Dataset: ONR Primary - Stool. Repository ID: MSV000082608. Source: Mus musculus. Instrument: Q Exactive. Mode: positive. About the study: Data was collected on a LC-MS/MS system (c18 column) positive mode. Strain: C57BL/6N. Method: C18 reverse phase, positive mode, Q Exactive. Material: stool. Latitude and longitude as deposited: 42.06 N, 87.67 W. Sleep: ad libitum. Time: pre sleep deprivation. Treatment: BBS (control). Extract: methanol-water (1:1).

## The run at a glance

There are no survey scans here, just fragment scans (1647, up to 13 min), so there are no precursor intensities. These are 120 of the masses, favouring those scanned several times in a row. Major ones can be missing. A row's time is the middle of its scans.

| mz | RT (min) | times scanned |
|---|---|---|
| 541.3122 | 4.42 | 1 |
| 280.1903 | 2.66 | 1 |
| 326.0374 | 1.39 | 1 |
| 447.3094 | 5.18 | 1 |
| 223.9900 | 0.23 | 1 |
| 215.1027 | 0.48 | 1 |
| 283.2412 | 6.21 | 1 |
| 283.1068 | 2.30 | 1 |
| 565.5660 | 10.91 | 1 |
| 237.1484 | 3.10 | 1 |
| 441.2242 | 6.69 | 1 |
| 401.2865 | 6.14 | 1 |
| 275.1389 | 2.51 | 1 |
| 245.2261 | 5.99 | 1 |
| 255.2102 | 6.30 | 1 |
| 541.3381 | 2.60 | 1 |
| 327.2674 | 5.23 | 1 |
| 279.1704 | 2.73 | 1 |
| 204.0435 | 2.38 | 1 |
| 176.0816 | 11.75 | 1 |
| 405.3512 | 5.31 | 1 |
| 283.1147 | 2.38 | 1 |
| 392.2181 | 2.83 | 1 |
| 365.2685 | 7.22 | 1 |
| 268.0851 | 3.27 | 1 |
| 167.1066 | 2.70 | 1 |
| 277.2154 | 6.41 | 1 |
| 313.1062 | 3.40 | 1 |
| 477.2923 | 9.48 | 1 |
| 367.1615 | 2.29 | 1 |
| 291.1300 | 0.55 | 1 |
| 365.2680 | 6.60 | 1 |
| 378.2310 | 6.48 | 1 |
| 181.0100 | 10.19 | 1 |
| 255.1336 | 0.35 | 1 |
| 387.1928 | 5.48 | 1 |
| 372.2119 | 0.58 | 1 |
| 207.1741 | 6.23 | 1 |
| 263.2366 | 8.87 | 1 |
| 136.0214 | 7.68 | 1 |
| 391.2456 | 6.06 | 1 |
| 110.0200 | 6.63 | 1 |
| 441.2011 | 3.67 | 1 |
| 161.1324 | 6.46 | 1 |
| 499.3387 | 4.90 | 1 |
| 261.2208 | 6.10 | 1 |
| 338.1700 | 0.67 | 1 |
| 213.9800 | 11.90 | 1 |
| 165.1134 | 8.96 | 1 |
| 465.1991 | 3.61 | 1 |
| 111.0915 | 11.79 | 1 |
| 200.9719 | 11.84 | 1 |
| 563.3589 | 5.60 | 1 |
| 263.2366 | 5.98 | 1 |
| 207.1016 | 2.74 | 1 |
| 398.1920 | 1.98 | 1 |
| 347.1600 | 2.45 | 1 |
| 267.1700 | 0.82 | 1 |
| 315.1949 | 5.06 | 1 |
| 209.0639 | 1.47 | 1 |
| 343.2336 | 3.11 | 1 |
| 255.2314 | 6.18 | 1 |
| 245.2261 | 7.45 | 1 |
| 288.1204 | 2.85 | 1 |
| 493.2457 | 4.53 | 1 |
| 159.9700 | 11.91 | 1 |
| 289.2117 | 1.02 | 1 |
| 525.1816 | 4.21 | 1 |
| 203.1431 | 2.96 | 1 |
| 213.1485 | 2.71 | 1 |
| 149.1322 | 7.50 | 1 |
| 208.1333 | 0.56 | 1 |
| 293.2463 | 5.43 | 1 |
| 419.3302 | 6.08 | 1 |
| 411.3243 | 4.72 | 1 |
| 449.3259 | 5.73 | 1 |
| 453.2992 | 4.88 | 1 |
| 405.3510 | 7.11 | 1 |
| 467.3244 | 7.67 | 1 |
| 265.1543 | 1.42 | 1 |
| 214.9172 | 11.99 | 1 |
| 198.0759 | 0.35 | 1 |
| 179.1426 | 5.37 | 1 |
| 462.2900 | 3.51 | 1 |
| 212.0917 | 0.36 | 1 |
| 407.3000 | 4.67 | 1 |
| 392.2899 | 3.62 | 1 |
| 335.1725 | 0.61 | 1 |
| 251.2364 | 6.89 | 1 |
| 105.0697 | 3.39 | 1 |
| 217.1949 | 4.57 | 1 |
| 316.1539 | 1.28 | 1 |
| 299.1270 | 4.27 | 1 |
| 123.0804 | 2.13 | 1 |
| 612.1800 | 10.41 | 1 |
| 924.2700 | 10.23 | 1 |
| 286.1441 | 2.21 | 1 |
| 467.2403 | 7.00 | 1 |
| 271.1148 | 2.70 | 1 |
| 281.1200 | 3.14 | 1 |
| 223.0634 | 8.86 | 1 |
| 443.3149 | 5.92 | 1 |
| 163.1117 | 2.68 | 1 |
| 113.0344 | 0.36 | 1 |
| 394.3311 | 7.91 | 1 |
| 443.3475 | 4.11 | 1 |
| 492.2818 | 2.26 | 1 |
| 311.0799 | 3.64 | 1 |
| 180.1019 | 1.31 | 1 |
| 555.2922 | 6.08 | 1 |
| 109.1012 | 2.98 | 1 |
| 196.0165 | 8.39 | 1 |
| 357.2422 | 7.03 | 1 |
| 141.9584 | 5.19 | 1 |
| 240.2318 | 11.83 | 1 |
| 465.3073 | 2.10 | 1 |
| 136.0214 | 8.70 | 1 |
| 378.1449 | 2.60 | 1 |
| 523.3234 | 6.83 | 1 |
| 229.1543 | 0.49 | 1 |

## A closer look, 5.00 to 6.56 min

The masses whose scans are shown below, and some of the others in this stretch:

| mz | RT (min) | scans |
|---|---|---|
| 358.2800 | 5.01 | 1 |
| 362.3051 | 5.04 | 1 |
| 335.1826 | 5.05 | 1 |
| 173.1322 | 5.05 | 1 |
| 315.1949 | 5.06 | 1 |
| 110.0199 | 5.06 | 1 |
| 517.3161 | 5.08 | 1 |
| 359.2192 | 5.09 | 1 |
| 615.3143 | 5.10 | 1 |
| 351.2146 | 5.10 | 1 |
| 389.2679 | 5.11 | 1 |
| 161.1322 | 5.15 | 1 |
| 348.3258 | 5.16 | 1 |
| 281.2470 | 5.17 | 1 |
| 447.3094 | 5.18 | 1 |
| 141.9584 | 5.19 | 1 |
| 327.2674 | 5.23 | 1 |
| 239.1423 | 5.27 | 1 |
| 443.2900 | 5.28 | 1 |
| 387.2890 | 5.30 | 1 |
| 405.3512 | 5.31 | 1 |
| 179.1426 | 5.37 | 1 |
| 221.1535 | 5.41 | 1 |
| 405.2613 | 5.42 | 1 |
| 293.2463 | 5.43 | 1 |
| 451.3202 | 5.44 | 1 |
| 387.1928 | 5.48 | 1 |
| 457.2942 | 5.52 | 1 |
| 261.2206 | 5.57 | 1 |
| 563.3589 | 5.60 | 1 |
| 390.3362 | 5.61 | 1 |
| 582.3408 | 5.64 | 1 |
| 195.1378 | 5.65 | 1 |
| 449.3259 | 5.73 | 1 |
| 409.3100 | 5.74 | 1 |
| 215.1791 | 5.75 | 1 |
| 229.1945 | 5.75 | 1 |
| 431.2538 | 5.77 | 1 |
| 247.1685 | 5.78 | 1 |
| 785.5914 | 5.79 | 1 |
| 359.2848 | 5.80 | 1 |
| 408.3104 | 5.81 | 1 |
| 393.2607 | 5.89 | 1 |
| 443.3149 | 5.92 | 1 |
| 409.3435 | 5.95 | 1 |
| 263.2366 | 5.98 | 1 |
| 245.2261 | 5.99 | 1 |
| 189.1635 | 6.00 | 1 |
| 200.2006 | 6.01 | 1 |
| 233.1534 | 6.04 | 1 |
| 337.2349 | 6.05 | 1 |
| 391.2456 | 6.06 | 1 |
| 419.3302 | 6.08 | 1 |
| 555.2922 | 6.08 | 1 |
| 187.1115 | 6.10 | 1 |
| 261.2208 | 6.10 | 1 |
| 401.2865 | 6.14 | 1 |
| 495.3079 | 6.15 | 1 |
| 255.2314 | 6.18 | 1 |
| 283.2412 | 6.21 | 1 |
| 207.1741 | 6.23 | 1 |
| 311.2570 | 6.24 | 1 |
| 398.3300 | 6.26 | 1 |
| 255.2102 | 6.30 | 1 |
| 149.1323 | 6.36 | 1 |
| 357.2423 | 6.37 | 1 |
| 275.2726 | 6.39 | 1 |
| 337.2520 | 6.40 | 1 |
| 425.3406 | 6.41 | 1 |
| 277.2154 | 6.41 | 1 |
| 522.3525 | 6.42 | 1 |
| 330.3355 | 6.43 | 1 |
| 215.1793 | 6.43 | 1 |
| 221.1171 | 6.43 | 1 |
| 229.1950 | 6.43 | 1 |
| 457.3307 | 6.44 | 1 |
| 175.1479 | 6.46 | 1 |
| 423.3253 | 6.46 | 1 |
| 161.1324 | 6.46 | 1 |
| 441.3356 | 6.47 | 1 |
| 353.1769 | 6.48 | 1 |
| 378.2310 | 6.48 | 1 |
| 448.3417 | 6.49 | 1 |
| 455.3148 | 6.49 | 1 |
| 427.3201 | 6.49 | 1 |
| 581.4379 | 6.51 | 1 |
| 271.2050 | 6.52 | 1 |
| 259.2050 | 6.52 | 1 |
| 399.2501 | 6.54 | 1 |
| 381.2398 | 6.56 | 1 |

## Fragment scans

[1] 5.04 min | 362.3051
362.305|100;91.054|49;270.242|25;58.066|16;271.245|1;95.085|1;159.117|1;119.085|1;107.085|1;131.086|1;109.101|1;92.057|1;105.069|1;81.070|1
Ion formula C23H40NO2+; adduct and structure open. (p = 1.00). Likely class: Benzene and substituted derivatives.
Assigned peaks: m/z 58.066 C3H8N+; m/z 91.054 C7H7+; m/z 270.242 C16H32NO2+ (loss of C7H8); m/z 362.305 precursor

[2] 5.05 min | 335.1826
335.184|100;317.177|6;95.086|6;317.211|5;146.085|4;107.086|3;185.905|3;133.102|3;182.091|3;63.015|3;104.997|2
Best ion formula, uncertain: C17H28NaO5+. A better scan would help confirm this.

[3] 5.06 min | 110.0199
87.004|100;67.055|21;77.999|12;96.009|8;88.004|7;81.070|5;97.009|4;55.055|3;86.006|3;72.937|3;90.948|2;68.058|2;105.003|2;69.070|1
Formula: undetermined. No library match.

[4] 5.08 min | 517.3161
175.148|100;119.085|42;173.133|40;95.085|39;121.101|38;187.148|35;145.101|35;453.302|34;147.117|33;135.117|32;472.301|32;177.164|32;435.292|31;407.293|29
Ion C30H45O7+, likely [M+H]+ of C30H44O7; structure open. (p = 0.92).
Assigned peaks: m/z 95.085 C7H11+; m/z 119.085 C9H11+; m/z 121.101 C9H13+; m/z 135.117 C10H15+; m/z 145.101 C11H13+; m/z 147.117 C11H15+; m/z 173.133 C13H17+; m/z 175.148 C13H19+; m/z 177.164 C13H21+; m/z 187.148 C14H19+; m/z 407.293 C28H39O2+ (loss of C2H6O5)

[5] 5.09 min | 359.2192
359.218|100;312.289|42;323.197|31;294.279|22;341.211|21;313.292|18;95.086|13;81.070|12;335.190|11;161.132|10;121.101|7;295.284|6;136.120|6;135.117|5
Low-mass fragments fit 161.132 C12H17+, 135.117 C10H15+, 121.101 C9H13+, 95.086 C7H11+, 81.070 C6H9+. Formula: undetermined. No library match.

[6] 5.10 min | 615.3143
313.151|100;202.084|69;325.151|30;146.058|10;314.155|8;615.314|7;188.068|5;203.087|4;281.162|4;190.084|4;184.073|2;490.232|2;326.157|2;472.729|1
[M+Na]+ of C33H44N4O6, probably Urobilinogen, CCC1=C(C)C(Cc2[nH]c(Cc3[nH]c(CC4NC(=O)C(C)=C4CC)c(C)c3CCC(=O)O)c(CCC(=O)O)c2C)NC1=O. (p = 0.74). Likely class: Tetrapyrroles and derivatives.
Assigned peaks: m/z 146.058 C7H9NNaO+; m/z 188.068 C9H11NNaO2+; m/z 202.084 C10H13NNaO2+; m/z 615.314 precursor
Chance of each structure for C33H44N4O6 [M+Na]+: Urobilinogen, CCC1=C(C)C(Cc2[nH]c(Cc3[nH]c(CC4NC(=O)C(C)=C4CC)c(C)c3CCC(=O)O)c(CCC(=O)O)c2C)NC1=O 74%; CCC1=C(C)C(Cc2[nH]c(Cc3[nH]c(CC4NC(=O)C(CC)=C4C)c(C)c3CCC(=O)O)c(CCC(=O)O)c2C)NC1=O 8%; other 18%

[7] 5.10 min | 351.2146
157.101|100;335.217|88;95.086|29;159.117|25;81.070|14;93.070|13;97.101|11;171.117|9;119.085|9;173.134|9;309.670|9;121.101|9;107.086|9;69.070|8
Best ion formula, uncertain: C20H31O5+. A better scan would help confirm this. (p = 0.75).
Assigned peaks: m/z 69.070 C5H9+; m/z 81.070 C6H9+; m/z 93.070 C7H9+; m/z 95.086 C7H11+; m/z 97.101 C7H13+; m/z 107.086 C8H11+; m/z 119.085 C9H11+; m/z 121.101 C9H13+; m/z 157.101 C12H13+ (loss of C8H18O5); m/z 159.117 C12H15+ (loss of C8H16O5); m/z 171.117 C13H15+ (loss of C7H16O5)

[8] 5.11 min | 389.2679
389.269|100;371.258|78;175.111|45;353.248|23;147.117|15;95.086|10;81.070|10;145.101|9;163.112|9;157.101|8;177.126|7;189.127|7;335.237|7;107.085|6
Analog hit: Deoxycholic acid | CC(CCC(=O)O)C1CCC2C3CCC4CC(O)CCC4(C)C3CC(O)C12C | [M+H-H2O]+ | delta +13.9793 | +O -H2. That gives C24H37O4+. The scaffold is a hypothesis.
Assigned peaks: m/z 81.070 C6H9+; m/z 95.086 C7H11+; m/z 107.085 C8H11+; m/z 145.101 C11H13+; m/z 147.117 C11H15+; m/z 157.101 C12H13+; m/z 163.112 C11H15O+; m/z 175.111 C12H15O+; m/z 189.127 C13H17O+; m/z 335.237 C24H31O+ (loss of 3 H2O); m/z 353.248 C24H33O2+ (loss of 2 H2O); m/z 371.258 C24H35O3+ (loss of H2O); m/z 389.269 precursor

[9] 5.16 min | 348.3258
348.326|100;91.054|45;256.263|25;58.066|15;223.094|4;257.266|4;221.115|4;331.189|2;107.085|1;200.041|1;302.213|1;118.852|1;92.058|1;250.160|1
Ion C23H42NO+, likely [M]+ of C23H42NO; structure open. (p = 0.86). Likely class: Benzene and substituted derivatives.
Assigned peaks: m/z 58.066 C3H8N+; m/z 91.054 C7H7+; m/z 256.263 C16H34NO+ (loss of C7H8); m/z 348.326 precursor
Chance of each structure for C23H42NO [M]+: CCCCCCCCCCCCC(O)C[N+](C)(C)Cc1ccccc1 (in silico) 16%; other 84%

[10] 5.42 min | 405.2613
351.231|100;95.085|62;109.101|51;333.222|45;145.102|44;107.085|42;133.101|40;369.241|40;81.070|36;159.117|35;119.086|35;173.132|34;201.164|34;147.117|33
Level 3: related to the [M+H]+ ion of 3a,7k-chenodeoxy-cholic-acid, CC(CCC(=O)O)C1CCC2C3C(=O)CC4CC(O)CCC4(C)C3CCC12C, with +O -H2 (+13.9793 Da). Ion C24H37O5+, neutral C24H36O5. The formula is firmer than the structure.
Assigned peaks: m/z 81.070 C6H9+; m/z 95.085 C7H11+; m/z 107.085 C8H11+; m/z 109.101 C8H13+; m/z 119.086 C9H11+; m/z 133.101 C10H13+; m/z 145.102 C11H13+; m/z 147.117 C11H15+; m/z 159.117 C12H15+; m/z 173.132 C13H17+; m/z 201.164 C15H21+; m/z 333.222 C24H29O+; m/z 351.231 C24H31O2+ (loss of 3 H2O); m/z 369.241 C24H33O3+ (loss of 2 H2O)

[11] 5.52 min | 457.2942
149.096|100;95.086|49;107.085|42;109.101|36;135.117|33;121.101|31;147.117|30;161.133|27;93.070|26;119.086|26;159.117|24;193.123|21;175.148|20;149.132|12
Ion formula C28H41O5+; adduct and structure open. (p = 0.96).
Assigned peaks: m/z 93.070 C7H9+; m/z 95.086 C7H11+; m/z 107.085 C8H11+; m/z 109.101 C8H13+; m/z 119.086 C9H11+; m/z 121.101 C9H13+; m/z 135.117 C10H15+; m/z 147.117 C11H15+; m/z 149.096 C10H13O+; m/z 149.132 C11H17+; m/z 159.117 C12H15+; m/z 161.133 C12H17+; m/z 175.148 C13H19+; m/z 193.123 C12H17O2+

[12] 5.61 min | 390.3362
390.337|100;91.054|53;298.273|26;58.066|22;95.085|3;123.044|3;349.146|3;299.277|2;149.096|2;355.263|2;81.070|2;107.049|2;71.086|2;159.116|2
Ion C25H44NO2+, likely [M]+ of C25H44NO2; structure open. (p = 0.94). Likely class: Benzene and substituted derivatives.
Assigned peaks: m/z 58.066 C3H8N+; m/z 91.054 C7H7+; m/z 95.085 C7H11+; m/z 123.044 C7H7O2+; m/z 298.273 C18H36NO2+ (loss of C7H8); m/z 390.337 precursor
Chance of each structure for C25H44NO2 [M]+: C[N+](C)(CCCCCCCCCCCCCCCC(=O)O)Cc1ccccc1 (in silico) 20%; COC(=O)CCCCCCCCCCCCCC[N+](C)(C)Cc1ccccc1 (in silico) 3%; other 77%

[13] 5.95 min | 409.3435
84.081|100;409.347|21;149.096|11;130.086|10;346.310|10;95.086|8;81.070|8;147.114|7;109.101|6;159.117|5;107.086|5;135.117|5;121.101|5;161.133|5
Level 3: C24H44N2O3 | [M+H]+ | FA 18:2 amide of lysine or isomer. The chain is known only by its carbons and double bonds.
Assigned peaks: m/z 81.070 C6H9+; m/z 84.081 C5H10N+; m/z 95.086 C7H11+; m/z 107.086 C8H11+; m/z 109.101 C8H13+; m/z 121.101 C9H13+; m/z 130.086 C6H12NO2+; m/z 135.117 C10H15+; m/z 149.096 C10H13O+; m/z 159.117 C12H15+; m/z 161.133 C12H17+; m/z 346.310 C23H40NO+ (loss of CH5NO2); m/z 409.347 precursor

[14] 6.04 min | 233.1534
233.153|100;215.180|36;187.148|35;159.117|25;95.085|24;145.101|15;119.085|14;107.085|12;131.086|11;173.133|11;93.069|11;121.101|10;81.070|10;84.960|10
Ion formula C15H21O2+; adduct and structure open. (p = 1.00). Likely class: Prenol lipids.
Assigned peaks: m/z 81.070 C6H9+ (loss of C9H12O2); m/z 93.069 C7H9+ (loss of C8H12O2); m/z 95.085 C7H11+ (loss of C8H10O2); m/z 107.085 C8H11+ (loss of C7H10O2); m/z 119.085 C9H11+ (loss of C6H10O2); m/z 121.101 C9H13+ (loss of C6H8O2); m/z 131.086 C10H11+ (loss of C5H10O2); m/z 145.101 C11H13+ (loss of C4H8O2); m/z 159.117 C12H15+ (loss of C3H6O2); m/z 173.133 C13H17+ (loss of C2H4O2); m/z 187.148 C14H19+ (loss of CH2O2); m/z 233.153 precursor
Chance of each structure for C15H22O3 [M+H-H2O]+: Hydroxyvalerenic Acid, CC(=CC1CCC(C)C2C1=C(C)CC2O)C(=O)O 7%; CC1=CCC2C(=C(C)C(=O)O)CCC2(C)C(O)C1 3%; other 90%

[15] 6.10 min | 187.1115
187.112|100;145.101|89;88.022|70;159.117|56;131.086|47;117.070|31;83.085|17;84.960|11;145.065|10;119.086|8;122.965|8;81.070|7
Ion formula C13H15O+; adduct and structure open. (p = 0.99).
Assigned peaks: m/z 81.070 C6H9+ (loss of C7H6O); m/z 83.085 C6H11+ (loss of C7H4O); m/z 117.070 C9H9+ (loss of C4H6O); m/z 119.086 C9H11+ (loss of C4H4O); m/z 131.086 C10H11+ (loss of C3H4O); m/z 145.065 C10H9O+ (loss of C3H6); m/z 145.101 C11H13+ (loss of C2H2O); m/z 159.117 C12H15+ (loss of CO); m/z 187.112 precursor

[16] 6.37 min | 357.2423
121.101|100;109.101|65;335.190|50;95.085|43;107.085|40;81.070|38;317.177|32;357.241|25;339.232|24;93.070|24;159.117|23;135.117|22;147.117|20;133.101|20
Ion formula C23H33O3+; adduct and structure open. (p = 0.99).
Assigned peaks: m/z 81.070 C6H9+; m/z 93.070 C7H9+; m/z 95.085 C7H11+; m/z 107.085 C8H11+; m/z 109.101 C8H13+; m/z 121.101 C9H13+; m/z 133.101 C10H13+; m/z 135.117 C10H15+; m/z 147.117 C11H15+; m/z 159.117 C12H15+ (loss of C11H18O3); m/z 339.232 C23H31O2+ (loss of H2O); m/z 357.241 precursor

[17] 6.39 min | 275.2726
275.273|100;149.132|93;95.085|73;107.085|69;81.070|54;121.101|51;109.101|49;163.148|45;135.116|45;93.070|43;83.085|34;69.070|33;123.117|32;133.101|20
Ion formula C20H35+; adduct and structure open. (p = 1.00).
Assigned peaks: m/z 69.070 C5H9+; m/z 81.070 C6H9+ (loss of C14H26); m/z 83.085 C6H11+ (loss of C14H24); m/z 93.070 C7H9+ (loss of C13H26); m/z 95.085 C7H11+ (loss of C13H24); m/z 107.085 C8H11+ (loss of C12H24); m/z 109.101 C8H13+ (loss of C12H22); m/z 121.101 C9H13+ (loss of C11H22); m/z 123.117 C9H15+ (loss of C11H20); m/z 133.101 C10H13+ (loss of C10H22); m/z 135.116 C10H15+ (loss of C10H20); m/z 149.132 C11H17+ (loss of C9H18); m/z 163.148 C12H19+ (loss of C8H16); m/z 275.273 precursor

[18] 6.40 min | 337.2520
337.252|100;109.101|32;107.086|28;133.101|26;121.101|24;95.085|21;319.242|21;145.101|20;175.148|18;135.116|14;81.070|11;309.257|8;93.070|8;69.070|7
Ion formula C24H33O+; adduct and structure open. (p = 0.99).
Assigned peaks: m/z 69.070 C5H9+; m/z 81.070 C6H9+; m/z 93.070 C7H9+; m/z 95.085 C7H11+; m/z 107.086 C8H11+; m/z 109.101 C8H13+; m/z 121.101 C9H13+; m/z 133.101 C10H13+; m/z 135.116 C10H15+; m/z 145.101 C11H13+ (loss of C13H20O); m/z 175.148 C13H19+ (loss of C11H14O); m/z 309.257 C23H33+ (loss of CO); m/z 319.242 C24H31+ (loss of H2O); m/z 337.252 precursor

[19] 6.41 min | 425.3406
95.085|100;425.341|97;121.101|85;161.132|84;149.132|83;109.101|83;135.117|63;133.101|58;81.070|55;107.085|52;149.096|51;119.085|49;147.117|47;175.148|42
Ion formula C29H45O2+; adduct and structure open. (p = 1.00).
Assigned peaks: m/z 81.070 C6H9+; m/z 95.085 C7H11+; m/z 107.085 C8H11+; m/z 109.101 C8H13+; m/z 119.085 C9H11+; m/z 121.101 C9H13+; m/z 133.101 C10H13+; m/z 135.117 C10H15+; m/z 147.117 C11H15+; m/z 149.096 C10H13O+; m/z 149.132 C11H17+; m/z 161.132 C12H17+; m/z 175.148 C13H19+; m/z 425.341 precursor

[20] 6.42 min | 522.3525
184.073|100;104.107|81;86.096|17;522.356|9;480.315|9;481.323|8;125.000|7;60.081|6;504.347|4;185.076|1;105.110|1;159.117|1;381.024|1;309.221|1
[M+H]+ of LPC 18:1, C26H52NO7P (rule-based lipid annotation). The chain is known only by its carbons and double bonds.
Assigned peaks: m/z 60.081 C3H10N+; m/z 86.096 C5H12N+; m/z 104.107 C5H14NO+; m/z 125.000 C2H6O4P+; m/z 184.073 C5H15NO4P+; m/z 522.356 precursor

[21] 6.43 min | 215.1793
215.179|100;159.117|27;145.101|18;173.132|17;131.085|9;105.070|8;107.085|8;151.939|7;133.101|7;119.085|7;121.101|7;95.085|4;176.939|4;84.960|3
Ion formula C16H23+; adduct and structure open. (p = 1.00).
Assigned peaks: m/z 95.085 C7H11+ (loss of C9H12); m/z 105.070 C8H9+ (loss of C8H14); m/z 107.085 C8H11+ (loss of C8H12); m/z 119.085 C9H11+ (loss of C7H12); m/z 121.101 C9H13+ (loss of C7H10); m/z 131.085 C10H11+ (loss of C6H12); m/z 133.101 C10H13+ (loss of C6H10); m/z 145.101 C11H13+ (loss of C5H10); m/z 159.117 C12H15+ (loss of C4H8); m/z 173.132 C13H17+ (loss of C3H6); m/z 215.179 precursor

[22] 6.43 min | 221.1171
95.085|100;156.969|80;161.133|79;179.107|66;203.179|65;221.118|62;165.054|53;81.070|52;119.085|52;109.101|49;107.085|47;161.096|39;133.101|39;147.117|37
Ion formula C13H17O3+; adduct and structure open. (p = 0.94).
Assigned peaks: m/z 81.070 C6H9+ (loss of C7H8O3); m/z 95.085 C7H11+ (loss of C6H6O3); m/z 107.085 C8H11+ (loss of C5H6O3); m/z 109.101 C8H13+ (loss of C5H4O3); m/z 119.085 C9H11+ (loss of C4H6O3); m/z 133.101 C10H13+ (loss of C3H4O3); m/z 147.117 C11H15+ (loss of C2H2O3); m/z 161.096 C11H13O+ (loss of C2H4O2); m/z 165.054 C9H9O3+ (loss of C4H8); m/z 179.107 C11H15O2+ (loss of C2H2O); m/z 221.118 precursor

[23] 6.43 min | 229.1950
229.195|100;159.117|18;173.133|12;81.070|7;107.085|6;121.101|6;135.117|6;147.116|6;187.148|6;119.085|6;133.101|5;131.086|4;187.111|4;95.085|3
Ion formula C17H25+; adduct and structure open. (p = 0.99).
Assigned peaks: m/z 81.070 C6H9+ (loss of C11H16); m/z 95.085 C7H11+ (loss of C10H14); m/z 107.085 C8H11+ (loss of C9H14); m/z 119.085 C9H11+ (loss of C8H14); m/z 121.101 C9H13+ (loss of C8H12); m/z 131.086 C10H11+ (loss of C7H14); m/z 133.101 C10H13+ (loss of C7H12); m/z 135.117 C10H15+ (loss of C7H10); m/z 147.116 C11H15+ (loss of C6H10); m/z 159.117 C12H15+ (loss of C5H10); m/z 173.133 C13H17+ (loss of C4H8); m/z 187.148 C14H19+ (loss of C3H6); m/z 229.195 precursor

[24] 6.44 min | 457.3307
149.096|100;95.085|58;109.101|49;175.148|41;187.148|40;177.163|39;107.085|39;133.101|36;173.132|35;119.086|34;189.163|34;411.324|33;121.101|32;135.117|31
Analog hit: Betulonic acid | C=C(C)C1CCC2(C(=O)O)CCC3(C)C(CCC4C5(C)CCC(=O)C(C)(C)C5CCC43C)C12 | [M+H]+ | delta +1.9793 | +O -CH2. So [M+H]+ of C29H44O4. Treat the relationship as a lead only.
Assigned peaks: m/z 95.085 C7H11+; m/z 107.085 C8H11+; m/z 109.101 C8H13+; m/z 119.086 C9H11+; m/z 121.101 C9H13+; m/z 133.101 C10H13+; m/z 135.117 C10H15+; m/z 149.096 C10H13O+; m/z 173.132 C13H17+; m/z 175.148 C13H19+; m/z 177.163 C13H21+; m/z 187.148 C14H19+; m/z 189.163 C14H21+; m/z 411.324 C28H43O2+ (loss of CH2O2)

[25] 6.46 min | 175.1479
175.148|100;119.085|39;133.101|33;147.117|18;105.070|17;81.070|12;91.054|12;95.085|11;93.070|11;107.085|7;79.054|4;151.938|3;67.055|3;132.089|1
Ion formula C13H19+; adduct and structure open. (p = 1.00).
Assigned peaks: m/z 67.055 C5H7+ (loss of C8H12); m/z 79.054 C6H7+ (loss of C7H12); m/z 81.070 C6H9+ (loss of C7H10); m/z 91.054 C7H7+ (loss of C6H12); m/z 93.070 C7H9+ (loss of C6H10); m/z 95.085 C7H11+ (loss of C6H8); m/z 105.070 C8H9+ (loss of C5H10); m/z 107.085 C8H11+ (loss of C5H8); m/z 119.085 C9H11+ (loss of C4H8); m/z 133.101 C10H13+ (loss of C3H6); m/z 147.117 C11H15+ (loss of C2H4); m/z 175.148 precursor
Chance of each structure for C13H20O [M+H-H2O]+: 2,5,5-trimethyl-1,3,6,7-tetrahydronaphthalen-2-ol, CC1(O)CC=C2C(=CCCC2(C)C)C1 12%; CC1=CC2=CC(O)CC(C)(C)C2CC1 (in silico) 3%; other 85%

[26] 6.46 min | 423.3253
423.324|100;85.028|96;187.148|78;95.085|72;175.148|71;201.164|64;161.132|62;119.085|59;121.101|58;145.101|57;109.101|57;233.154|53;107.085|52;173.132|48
Ion formula C29H43O2+; adduct and structure open. (p = 0.92).
Assigned peaks: m/z 85.028 C4H5O2+; m/z 95.085 C7H11+; m/z 107.085 C8H11+; m/z 109.101 C8H13+; m/z 119.085 C9H11+; m/z 121.101 C9H13+; m/z 145.101 C11H13+; m/z 161.132 C12H17+; m/z 173.132 C13H17+; m/z 175.148 C13H19+; m/z 187.148 C14H19+; m/z 201.164 C15H21+; m/z 233.154 C15H21O2+ (loss of C14H22); m/z 423.324 precursor

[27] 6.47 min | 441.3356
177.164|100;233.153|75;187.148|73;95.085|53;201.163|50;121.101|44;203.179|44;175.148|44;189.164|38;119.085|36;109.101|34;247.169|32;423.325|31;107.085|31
Ion formula C29H45O3+; adduct and structure open. (p = 1.00). Likely class: Prenol lipids.
Assigned peaks: m/z 95.085 C7H11+; m/z 107.085 C8H11+; m/z 109.101 C8H13+; m/z 119.085 C9H11+; m/z 121.101 C9H13+; m/z 175.148 C13H19+; m/z 177.164 C13H21+; m/z 187.148 C14H19+; m/z 189.164 C14H21+; m/z 201.163 C15H21+; m/z 203.179 C15H23+; m/z 233.153 C15H21O2+; m/z 247.169 C16H23O2+ (loss of C13H22O); m/z 423.325 C29H43O2+ (loss of H2O)

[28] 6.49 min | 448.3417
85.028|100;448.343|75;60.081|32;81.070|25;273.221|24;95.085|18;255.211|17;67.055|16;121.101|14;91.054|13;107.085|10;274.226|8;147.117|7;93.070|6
[M+H]+ of CAR 20:4, C27H45NO4; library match, given at the level the spectrum supports.
Assigned peaks: m/z 60.081 C3H10N+; m/z 67.055 C5H7+; m/z 81.070 C6H9+; m/z 85.028 C4H5O2+; m/z 91.054 C7H7+; m/z 93.070 C7H9+; m/z 95.085 C7H11+; m/z 107.085 C8H11+; m/z 121.101 C9H13+; m/z 147.117 C11H15+; m/z 448.343 precursor

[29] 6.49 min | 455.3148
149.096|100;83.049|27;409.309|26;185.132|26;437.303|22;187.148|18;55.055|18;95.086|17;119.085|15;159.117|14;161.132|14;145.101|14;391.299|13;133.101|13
Ion C29H43O4+, likely [M+H]+ of C29H42O4; structure open. (p = 0.84).
Assigned peaks: m/z 55.055 C4H7+; m/z 83.049 C5H7O+; m/z 95.086 C7H11+; m/z 119.085 C9H11+; m/z 133.101 C10H13+; m/z 145.101 C11H13+; m/z 149.096 C10H13O+; m/z 159.117 C12H15+; m/z 161.132 C12H17+; m/z 185.132 C14H17+; m/z 187.148 C14H19+; m/z 391.299 C28H39O+ (loss of CH2O2 + H2O); m/z 409.309 C28H41O2+ (loss of CH2O2); m/z 437.303 C29H41O3+ (loss of H2O)

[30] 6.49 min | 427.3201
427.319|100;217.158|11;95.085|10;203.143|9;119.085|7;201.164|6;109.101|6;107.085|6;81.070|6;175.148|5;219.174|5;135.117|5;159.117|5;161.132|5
Ion C28H43O3+, likely [M+H]+ of C28H42O3; structure open. (p = 0.85).
Assigned peaks: m/z 81.070 C6H9+; m/z 95.085 C7H11+; m/z 107.085 C8H11+; m/z 109.101 C8H13+; m/z 119.085 C9H11+; m/z 135.117 C10H15+; m/z 159.117 C12H15+; m/z 161.132 C12H17+; m/z 175.148 C13H19+; m/z 201.164 C15H21+; m/z 203.143 C14H19O+; m/z 217.158 C15H21O+; m/z 219.174 C15H23O+; m/z 427.319 precursor

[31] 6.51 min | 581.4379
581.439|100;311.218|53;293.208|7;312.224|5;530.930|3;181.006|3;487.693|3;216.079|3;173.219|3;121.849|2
Ion C32H62NaO7+, likely [M+Na]+ of C32H62O7; structure open. (p = 0.92).
Assigned peaks: m/z 293.208 C16H30NaO3+; m/z 311.218 C16H32NaO4+; m/z 581.439 precursor

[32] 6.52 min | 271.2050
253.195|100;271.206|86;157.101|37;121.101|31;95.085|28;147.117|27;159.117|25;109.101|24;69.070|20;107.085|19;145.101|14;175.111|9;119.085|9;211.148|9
Ion formula C19H27O+; adduct and structure open. (p = 1.00). Likely class: Steroids and steroid derivatives.
Assigned peaks: m/z 69.070 C5H9+; m/z 95.085 C7H11+ (loss of C12H16O); m/z 107.085 C8H11+ (loss of C11H16O); m/z 109.101 C8H13+ (loss of C11H14O); m/z 119.085 C9H11+ (loss of C10H16O); m/z 121.101 C9H13+ (loss of C10H14O); m/z 145.101 C11H13+ (loss of C8H14O); m/z 147.117 C11H15+ (loss of C8H12O); m/z 157.101 C12H13+ (loss of C7H14O); m/z 159.117 C12H15+ (loss of C7H12O); m/z 175.111 C12H15O+ (loss of C7H12); m/z 211.148 C16H19+ (loss of C3H8O); m/z 253.195 C19H25+ (loss of H2O); m/z 271.206 precursor

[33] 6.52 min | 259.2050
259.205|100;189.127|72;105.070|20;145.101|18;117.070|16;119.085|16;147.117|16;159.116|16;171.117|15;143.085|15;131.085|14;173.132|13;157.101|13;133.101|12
Ion formula C18H27O+; adduct and structure open. (p = 1.00).
Assigned peaks: m/z 105.070 C8H9+ (loss of C10H18O); m/z 117.070 C9H9+ (loss of C9H18O); m/z 119.085 C9H11+ (loss of C9H16O); m/z 131.085 C10H11+ (loss of C8H16O); m/z 133.101 C10H13+ (loss of C8H14O); m/z 143.085 C11H11+ (loss of C7H16O); m/z 145.101 C11H13+ (loss of C7H14O); m/z 147.117 C11H15+ (loss of C7H12O); m/z 157.101 C12H13+ (loss of C6H14O); m/z 159.116 C12H15+ (loss of C6H12O); m/z 171.117 C13H15+ (loss of C5H12O); m/z 173.132 C13H17+ (loss of C5H10O); m/z 189.127 C13H17O+ (loss of C5H10); m/z 259.205 precursor

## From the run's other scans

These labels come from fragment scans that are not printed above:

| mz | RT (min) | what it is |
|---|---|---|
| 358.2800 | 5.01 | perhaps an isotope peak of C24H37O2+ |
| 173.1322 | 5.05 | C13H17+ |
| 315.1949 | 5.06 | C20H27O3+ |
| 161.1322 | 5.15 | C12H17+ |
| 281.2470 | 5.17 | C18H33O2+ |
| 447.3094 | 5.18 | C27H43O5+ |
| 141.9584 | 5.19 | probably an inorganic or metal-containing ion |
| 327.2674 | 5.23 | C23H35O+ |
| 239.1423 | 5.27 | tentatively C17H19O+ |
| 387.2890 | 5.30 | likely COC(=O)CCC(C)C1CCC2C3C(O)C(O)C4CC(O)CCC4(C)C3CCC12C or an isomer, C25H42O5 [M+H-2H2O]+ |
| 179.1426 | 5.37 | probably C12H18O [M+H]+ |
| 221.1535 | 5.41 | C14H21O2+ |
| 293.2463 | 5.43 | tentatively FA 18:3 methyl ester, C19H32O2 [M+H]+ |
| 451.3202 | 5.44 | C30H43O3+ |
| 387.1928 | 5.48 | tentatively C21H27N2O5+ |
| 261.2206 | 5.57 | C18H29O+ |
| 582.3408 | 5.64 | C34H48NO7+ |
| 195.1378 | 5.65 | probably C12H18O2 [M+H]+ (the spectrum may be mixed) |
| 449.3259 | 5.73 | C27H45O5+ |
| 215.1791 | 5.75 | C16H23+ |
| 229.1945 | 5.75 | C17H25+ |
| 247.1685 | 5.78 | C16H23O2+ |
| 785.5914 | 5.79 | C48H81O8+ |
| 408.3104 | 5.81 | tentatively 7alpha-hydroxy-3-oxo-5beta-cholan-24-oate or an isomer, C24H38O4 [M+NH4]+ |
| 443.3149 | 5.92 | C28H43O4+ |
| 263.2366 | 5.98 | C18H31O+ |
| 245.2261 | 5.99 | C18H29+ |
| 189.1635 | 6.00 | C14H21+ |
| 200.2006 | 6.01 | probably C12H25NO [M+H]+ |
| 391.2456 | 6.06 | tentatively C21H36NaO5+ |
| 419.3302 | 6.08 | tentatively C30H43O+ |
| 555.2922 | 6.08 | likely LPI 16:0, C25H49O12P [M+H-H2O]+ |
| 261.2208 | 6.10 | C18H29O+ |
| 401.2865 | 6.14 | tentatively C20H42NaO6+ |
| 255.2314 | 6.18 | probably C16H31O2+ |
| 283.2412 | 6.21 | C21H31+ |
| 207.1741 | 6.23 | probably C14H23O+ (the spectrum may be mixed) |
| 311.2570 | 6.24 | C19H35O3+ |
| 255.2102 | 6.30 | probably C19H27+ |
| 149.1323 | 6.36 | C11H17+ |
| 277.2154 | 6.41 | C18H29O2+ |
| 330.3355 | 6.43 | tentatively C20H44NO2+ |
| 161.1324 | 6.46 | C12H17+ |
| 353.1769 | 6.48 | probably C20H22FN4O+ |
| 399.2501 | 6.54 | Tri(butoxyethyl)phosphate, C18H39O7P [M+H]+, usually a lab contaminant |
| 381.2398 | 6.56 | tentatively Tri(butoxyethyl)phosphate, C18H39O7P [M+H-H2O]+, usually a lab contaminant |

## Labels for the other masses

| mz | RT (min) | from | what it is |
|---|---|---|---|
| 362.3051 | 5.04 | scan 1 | C23H40NO2+ |
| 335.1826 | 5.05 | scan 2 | tentatively C17H28NaO5+ |
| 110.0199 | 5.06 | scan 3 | unlabelled |
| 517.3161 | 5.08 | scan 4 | probably C30H44O7 [M+H]+ |
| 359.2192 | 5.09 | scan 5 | unlabelled |
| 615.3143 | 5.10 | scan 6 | likely Urobilinogen, C33H44N4O6 [M+Na]+ |
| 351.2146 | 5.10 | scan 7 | tentatively C20H31O5+ |
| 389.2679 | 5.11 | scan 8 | C24H37O4+ |
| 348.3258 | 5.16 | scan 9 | probably C23H42NO [M]+ |
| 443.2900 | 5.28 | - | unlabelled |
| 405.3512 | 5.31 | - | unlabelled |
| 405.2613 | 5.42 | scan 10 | probably C24H36O5 [M+H]+ |
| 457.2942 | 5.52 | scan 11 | C28H41O5+ |
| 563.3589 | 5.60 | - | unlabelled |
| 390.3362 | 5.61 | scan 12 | probably C25H44NO2 [M]+ |
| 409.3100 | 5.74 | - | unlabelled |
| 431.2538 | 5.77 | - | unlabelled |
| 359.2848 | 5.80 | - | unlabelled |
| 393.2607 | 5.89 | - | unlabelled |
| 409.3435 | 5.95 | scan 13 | tentatively FA 18:2 amide of lysine or an isomer, C24H44N2O3 [M+H]+ |
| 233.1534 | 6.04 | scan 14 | C15H21O2+ |
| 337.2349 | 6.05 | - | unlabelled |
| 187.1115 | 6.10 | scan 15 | C13H15O+ |
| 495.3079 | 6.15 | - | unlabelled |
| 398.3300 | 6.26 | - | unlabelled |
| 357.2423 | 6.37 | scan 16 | C23H33O3+ |
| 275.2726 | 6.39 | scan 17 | C20H35+ |
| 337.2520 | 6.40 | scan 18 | C24H33O+ |
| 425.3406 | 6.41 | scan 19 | C29H45O2+ |
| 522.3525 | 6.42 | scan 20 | LPC 18:1, C26H52NO7P [M+H]+ |
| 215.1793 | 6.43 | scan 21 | C16H23+ |
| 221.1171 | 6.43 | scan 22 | C13H17O3+ |
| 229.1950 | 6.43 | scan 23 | C17H25+ |
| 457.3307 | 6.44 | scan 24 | probably C29H44O4 [M+H]+ |
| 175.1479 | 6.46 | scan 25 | C13H19+ |
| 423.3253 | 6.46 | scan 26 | C29H43O2+ |
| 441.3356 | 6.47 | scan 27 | C29H45O3+ |
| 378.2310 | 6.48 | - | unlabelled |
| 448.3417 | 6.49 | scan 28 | putatively CAR 20:4, C27H45NO4 [M+H]+ |
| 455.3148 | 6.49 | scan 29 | probably C29H42O4 [M+H]+ |
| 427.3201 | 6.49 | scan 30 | probably C28H42O3 [M+H]+ |
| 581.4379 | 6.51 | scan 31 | probably C32H62O7 [M+Na]+ |
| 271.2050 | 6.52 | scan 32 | C19H27O+ |
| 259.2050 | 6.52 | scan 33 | C18H27O+ |